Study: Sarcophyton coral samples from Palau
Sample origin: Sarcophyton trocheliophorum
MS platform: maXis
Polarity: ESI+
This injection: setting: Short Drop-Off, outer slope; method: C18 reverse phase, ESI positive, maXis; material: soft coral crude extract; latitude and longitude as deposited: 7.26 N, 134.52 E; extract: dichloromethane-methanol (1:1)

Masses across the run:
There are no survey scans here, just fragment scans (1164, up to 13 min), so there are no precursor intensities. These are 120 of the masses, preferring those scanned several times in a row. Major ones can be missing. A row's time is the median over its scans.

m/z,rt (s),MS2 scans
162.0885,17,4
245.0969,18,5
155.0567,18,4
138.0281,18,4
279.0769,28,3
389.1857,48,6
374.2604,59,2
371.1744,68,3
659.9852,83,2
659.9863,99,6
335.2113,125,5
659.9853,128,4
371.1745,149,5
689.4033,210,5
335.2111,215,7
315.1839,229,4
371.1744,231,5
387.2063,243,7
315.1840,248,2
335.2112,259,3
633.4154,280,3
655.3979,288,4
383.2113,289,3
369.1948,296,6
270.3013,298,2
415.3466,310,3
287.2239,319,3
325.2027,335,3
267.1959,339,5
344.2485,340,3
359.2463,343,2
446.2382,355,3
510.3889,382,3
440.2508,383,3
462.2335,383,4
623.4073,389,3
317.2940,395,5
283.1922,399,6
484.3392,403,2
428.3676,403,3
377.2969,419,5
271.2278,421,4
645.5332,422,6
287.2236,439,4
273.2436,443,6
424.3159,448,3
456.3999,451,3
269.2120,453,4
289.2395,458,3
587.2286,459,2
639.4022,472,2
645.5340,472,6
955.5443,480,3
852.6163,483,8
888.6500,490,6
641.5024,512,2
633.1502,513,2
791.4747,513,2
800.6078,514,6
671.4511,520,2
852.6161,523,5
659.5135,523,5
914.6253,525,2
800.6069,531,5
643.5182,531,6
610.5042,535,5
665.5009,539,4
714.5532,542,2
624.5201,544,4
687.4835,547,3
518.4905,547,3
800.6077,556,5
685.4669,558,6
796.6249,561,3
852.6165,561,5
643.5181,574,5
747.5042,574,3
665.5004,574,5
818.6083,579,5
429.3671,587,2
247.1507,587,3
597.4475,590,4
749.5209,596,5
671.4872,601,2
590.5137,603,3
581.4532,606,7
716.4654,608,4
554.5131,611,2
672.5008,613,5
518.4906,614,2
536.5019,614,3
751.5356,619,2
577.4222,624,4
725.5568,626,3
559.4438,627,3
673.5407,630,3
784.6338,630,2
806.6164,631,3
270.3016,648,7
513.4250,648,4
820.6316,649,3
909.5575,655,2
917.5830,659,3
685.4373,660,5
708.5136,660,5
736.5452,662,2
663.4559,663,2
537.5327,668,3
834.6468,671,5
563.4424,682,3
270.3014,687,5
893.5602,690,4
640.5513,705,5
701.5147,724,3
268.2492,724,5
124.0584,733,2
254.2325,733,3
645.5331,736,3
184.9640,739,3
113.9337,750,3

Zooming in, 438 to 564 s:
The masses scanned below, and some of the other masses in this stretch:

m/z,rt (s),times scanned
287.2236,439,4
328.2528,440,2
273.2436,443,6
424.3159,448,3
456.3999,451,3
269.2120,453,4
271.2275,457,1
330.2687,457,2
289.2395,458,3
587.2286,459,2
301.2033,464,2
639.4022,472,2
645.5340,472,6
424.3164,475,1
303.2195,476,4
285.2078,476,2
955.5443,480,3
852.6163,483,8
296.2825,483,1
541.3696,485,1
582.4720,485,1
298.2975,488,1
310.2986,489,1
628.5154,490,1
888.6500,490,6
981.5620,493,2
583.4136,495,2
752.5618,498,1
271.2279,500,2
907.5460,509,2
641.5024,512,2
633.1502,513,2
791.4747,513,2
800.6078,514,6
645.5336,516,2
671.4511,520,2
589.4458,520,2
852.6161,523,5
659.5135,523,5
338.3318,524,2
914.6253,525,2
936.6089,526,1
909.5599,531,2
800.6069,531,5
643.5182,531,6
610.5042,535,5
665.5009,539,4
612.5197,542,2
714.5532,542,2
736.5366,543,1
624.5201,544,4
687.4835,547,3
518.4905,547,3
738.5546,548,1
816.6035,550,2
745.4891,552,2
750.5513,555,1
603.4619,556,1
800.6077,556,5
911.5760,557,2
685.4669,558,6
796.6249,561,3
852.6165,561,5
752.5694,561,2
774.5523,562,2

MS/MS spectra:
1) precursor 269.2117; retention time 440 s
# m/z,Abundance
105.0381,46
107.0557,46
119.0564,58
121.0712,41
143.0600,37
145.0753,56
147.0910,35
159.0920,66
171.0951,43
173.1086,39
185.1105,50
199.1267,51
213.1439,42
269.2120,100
No confident formula. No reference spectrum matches.

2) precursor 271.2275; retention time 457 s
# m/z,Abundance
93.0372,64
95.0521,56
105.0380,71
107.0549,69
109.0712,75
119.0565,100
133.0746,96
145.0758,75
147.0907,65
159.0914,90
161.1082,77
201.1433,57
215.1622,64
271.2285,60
No confident formula. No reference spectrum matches.

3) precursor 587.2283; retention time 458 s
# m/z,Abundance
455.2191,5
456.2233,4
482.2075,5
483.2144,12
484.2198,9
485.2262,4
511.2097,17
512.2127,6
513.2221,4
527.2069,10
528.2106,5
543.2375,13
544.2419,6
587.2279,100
Neutral losses: CO2 to 543.2375, C2H4O2 to 527.2069. Formula candidates: C26H39N2O11S+, score 0.14. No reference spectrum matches.

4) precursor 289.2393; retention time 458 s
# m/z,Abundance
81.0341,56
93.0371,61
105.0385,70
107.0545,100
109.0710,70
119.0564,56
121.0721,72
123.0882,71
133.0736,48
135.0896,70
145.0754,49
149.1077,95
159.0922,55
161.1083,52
By mass alone: 159.0922 C10H11N2+, 149.1077 C9H13N2+. Commonly read as 159.0922 (tryptophan immonium), though other structures fit. No confident formula. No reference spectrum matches.

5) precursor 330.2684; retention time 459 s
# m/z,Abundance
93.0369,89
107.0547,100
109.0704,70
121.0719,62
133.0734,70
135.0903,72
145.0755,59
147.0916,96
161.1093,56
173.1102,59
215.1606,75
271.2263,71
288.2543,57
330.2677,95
No confident formula. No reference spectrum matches.

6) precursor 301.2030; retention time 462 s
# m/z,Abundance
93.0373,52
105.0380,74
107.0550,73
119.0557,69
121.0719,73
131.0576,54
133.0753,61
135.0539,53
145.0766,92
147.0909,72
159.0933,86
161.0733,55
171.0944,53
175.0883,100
By mass alone: 145.0766 C9H9N2+. No confident formula. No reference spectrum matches.

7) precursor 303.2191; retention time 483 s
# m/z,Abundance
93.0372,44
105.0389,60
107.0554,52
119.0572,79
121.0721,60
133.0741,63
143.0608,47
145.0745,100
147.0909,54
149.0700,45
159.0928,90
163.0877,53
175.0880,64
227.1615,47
By mass alone: 143.0608 C9H7N2+. No confident formula. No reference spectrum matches.

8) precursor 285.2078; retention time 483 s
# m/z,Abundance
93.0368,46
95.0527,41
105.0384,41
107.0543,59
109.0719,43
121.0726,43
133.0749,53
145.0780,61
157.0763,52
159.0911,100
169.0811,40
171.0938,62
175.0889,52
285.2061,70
By mass alone: 159.0911 C10H11N2+, 157.0763 C10H9N2+. Commonly read as 159.0911 (tryptophan immonium), though other structures fit. No confident formula. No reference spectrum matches.

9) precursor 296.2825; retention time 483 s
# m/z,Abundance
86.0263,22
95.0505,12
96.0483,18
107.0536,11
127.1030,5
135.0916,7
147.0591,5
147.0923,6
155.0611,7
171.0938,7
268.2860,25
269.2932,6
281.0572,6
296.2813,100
Neutral losses: CO to 268.2860. No confident formula. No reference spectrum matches.

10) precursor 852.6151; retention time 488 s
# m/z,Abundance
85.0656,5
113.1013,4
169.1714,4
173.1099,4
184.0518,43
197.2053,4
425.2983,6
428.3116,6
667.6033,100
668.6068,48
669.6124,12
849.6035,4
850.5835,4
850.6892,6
Best ion formula, uncertain: C48H87NO9P+.
Annotated peaks:
  85.0656 = C5H9O+
  667.6033 = C45H79O3+

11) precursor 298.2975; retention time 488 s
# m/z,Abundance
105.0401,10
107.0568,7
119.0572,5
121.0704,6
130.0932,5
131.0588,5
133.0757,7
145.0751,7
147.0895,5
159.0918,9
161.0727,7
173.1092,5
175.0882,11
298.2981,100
No confident formula. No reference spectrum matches.

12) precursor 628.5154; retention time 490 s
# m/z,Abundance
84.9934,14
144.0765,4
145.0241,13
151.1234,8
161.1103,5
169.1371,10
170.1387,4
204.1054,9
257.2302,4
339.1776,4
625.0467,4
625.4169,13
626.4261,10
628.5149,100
By mass alone: 151.1234 C9H15N2+, 144.0765 C5H10N3O2+. No confident formula. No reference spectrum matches.

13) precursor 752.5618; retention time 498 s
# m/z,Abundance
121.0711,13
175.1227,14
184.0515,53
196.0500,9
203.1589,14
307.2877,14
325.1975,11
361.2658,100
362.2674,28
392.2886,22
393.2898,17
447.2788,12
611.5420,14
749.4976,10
Best ion formula, uncertain: C43H79NO7P+. This scan alone may not settle the call.
Annotated peaks:
  611.5420 = C41H71O3+

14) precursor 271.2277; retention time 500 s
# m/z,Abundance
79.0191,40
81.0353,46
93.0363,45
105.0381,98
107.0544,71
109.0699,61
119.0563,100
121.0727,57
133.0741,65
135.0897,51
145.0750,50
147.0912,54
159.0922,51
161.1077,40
No confident formula. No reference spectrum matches.

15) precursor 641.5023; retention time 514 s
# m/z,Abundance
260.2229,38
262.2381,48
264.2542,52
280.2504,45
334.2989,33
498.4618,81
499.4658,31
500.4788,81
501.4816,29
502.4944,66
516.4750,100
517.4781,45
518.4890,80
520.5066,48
No confident formula. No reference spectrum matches.

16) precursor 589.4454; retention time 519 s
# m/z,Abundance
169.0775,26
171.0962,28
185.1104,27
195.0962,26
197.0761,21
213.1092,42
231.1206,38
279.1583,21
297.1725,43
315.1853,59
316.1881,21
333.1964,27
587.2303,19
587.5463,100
No confident formula. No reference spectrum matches.

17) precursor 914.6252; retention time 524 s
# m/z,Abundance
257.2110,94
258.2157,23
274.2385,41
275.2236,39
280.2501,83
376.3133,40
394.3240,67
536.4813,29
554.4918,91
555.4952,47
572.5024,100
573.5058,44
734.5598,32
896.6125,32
Neutral losses: H2O to 896.6125, C6H12O6 to 734.5598. No confident formula. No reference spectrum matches.

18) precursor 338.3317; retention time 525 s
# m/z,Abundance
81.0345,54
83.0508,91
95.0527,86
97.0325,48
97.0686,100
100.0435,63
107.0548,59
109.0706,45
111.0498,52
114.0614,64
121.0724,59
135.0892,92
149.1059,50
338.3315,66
No confident formula. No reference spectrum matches.

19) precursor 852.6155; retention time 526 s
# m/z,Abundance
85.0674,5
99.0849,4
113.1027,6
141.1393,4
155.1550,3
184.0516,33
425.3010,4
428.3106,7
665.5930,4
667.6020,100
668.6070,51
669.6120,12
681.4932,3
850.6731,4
Best ion formula, uncertain: C48H87NO9P+.
Annotated peaks:
  667.6020 = C45H79O3+

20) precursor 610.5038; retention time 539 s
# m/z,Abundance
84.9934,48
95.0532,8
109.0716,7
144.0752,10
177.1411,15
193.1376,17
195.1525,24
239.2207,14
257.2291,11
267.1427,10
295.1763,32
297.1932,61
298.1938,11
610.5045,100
No confident formula. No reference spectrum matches.

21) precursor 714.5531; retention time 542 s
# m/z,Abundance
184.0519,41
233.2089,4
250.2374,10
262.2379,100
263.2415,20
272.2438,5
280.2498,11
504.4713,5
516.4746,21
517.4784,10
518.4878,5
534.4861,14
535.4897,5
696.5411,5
Probably HexCer 34:2;O3, C40H75NO9, as [M+H]+.
Annotated peaks:
  184.0519 = C12H8O2+•
  262.2379 = C14H32NO3+
  534.4861 = C34H64NO3+
  696.5411 = C40H74NO8+ (loss of H2O)

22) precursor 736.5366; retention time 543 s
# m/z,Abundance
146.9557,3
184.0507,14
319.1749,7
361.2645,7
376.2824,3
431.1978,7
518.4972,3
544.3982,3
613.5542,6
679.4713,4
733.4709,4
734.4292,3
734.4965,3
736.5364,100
Appears at about the same time as scan 21, and together they fit one molecule, C40H75NO9, as [M+H]+ there and [M+Na]+ here. That would make the ion C40H75NNaO9+.

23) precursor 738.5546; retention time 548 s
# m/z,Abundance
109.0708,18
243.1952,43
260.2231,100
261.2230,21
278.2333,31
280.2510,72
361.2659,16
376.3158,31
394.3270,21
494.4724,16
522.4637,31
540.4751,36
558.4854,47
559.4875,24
No confident formula. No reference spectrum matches.

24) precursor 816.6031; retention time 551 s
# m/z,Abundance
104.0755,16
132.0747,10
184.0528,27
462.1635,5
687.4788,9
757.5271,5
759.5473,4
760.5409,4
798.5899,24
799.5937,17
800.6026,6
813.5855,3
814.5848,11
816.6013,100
Neutral losses: H2O to 798.5899, C4H8 to 760.5409, C3H9N to 757.5271. No confident formula. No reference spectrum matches.

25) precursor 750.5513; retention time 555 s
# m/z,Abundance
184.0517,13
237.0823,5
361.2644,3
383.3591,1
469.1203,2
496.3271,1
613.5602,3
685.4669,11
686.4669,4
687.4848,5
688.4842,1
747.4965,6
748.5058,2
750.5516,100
Best ion formula, uncertain: C41H77NNaO9+. Another ion of the same compound would help confirm this.

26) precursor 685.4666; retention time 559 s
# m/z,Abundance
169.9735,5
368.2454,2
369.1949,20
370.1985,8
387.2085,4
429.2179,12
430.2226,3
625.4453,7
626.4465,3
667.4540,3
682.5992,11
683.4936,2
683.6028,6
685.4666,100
Neutral losses: H2O to 667.4540, C2H4O2 to 625.4453. No confident formula. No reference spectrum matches.

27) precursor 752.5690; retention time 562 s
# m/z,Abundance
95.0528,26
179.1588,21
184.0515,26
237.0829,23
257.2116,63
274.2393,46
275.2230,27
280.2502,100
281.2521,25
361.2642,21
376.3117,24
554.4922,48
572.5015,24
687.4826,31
Best ion formula, uncertain: C43H78NO9+. Another ion of the same compound would help confirm this.

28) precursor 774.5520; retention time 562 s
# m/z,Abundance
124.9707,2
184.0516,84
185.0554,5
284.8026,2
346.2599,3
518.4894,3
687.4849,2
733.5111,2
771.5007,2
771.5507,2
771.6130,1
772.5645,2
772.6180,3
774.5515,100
Probably HexCer 37:4;O3, C43H77NO9, as [M+Na]+. This scan alone may not settle the call.
Annotated peaks:
  184.0516 = C12H8O2+•
  346.2599 = C18H36NO5+
  774.5515 = C43H77NNaO9+ (precursor)

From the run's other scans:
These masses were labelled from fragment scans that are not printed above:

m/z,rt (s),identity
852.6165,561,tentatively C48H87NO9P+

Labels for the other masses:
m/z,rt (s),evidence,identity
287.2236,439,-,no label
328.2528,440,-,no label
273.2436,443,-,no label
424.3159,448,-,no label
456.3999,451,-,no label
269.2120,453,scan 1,no label
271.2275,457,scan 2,no label
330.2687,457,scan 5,no label
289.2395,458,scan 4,no label
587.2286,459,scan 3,no label
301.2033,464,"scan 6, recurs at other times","no label (perhaps background, or a peak's tail)"
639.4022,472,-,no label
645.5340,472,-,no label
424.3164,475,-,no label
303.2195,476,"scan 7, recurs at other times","no label (perhaps background, or a peak's tail)"
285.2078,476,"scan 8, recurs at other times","no label (perhaps background, or a peak's tail)"
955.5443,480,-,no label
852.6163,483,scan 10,tentatively C48H87NO9P+
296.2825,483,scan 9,no label
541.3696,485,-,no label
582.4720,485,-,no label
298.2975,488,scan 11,no label
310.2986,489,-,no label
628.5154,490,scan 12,no label
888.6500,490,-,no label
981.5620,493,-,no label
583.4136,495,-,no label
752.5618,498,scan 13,tentatively C43H79NO7P+
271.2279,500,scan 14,no label
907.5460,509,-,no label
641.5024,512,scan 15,no label
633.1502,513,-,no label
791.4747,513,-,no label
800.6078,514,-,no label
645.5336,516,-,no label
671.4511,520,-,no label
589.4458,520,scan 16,no label
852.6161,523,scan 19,tentatively C48H87NO9P+
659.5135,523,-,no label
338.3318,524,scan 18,no label
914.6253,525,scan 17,no label
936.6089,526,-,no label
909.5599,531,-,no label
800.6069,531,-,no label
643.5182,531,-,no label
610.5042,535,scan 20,no label
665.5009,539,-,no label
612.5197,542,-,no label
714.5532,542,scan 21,"likely HexCer 34:2;O3, C40H75NO9 [M+H]+"
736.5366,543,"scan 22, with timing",probably [M+Na]+ of the molecule that gives 714.5532 (likely HexCer 34:2;O3)
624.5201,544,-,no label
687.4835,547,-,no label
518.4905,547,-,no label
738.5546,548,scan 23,no label
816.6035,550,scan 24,no label
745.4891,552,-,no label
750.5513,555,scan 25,tentatively C41H77NNaO9+
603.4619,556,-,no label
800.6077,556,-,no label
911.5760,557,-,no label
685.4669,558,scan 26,no label
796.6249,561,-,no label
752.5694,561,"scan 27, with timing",probably [M+H]+ of the molecule that gives 774.5523 (likely HexCer 37:4;O3)
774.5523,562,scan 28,"likely HexCer 37:4;O3, C43H77NO9 [M+Na]+"

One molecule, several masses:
- At 542 s, 2 masses probably come from one molecule, likely HexCer 34:2;O3 (C40H75NO9): 714.5532 [M+H]+ and 736.5366 [M+Na]+.
- At 562 s, 2 masses probably come from one molecule, likely HexCer 37:4;O3 (C43H77NO9): 774.5523 [M+Na]+ and 752.5694 [M+H]+.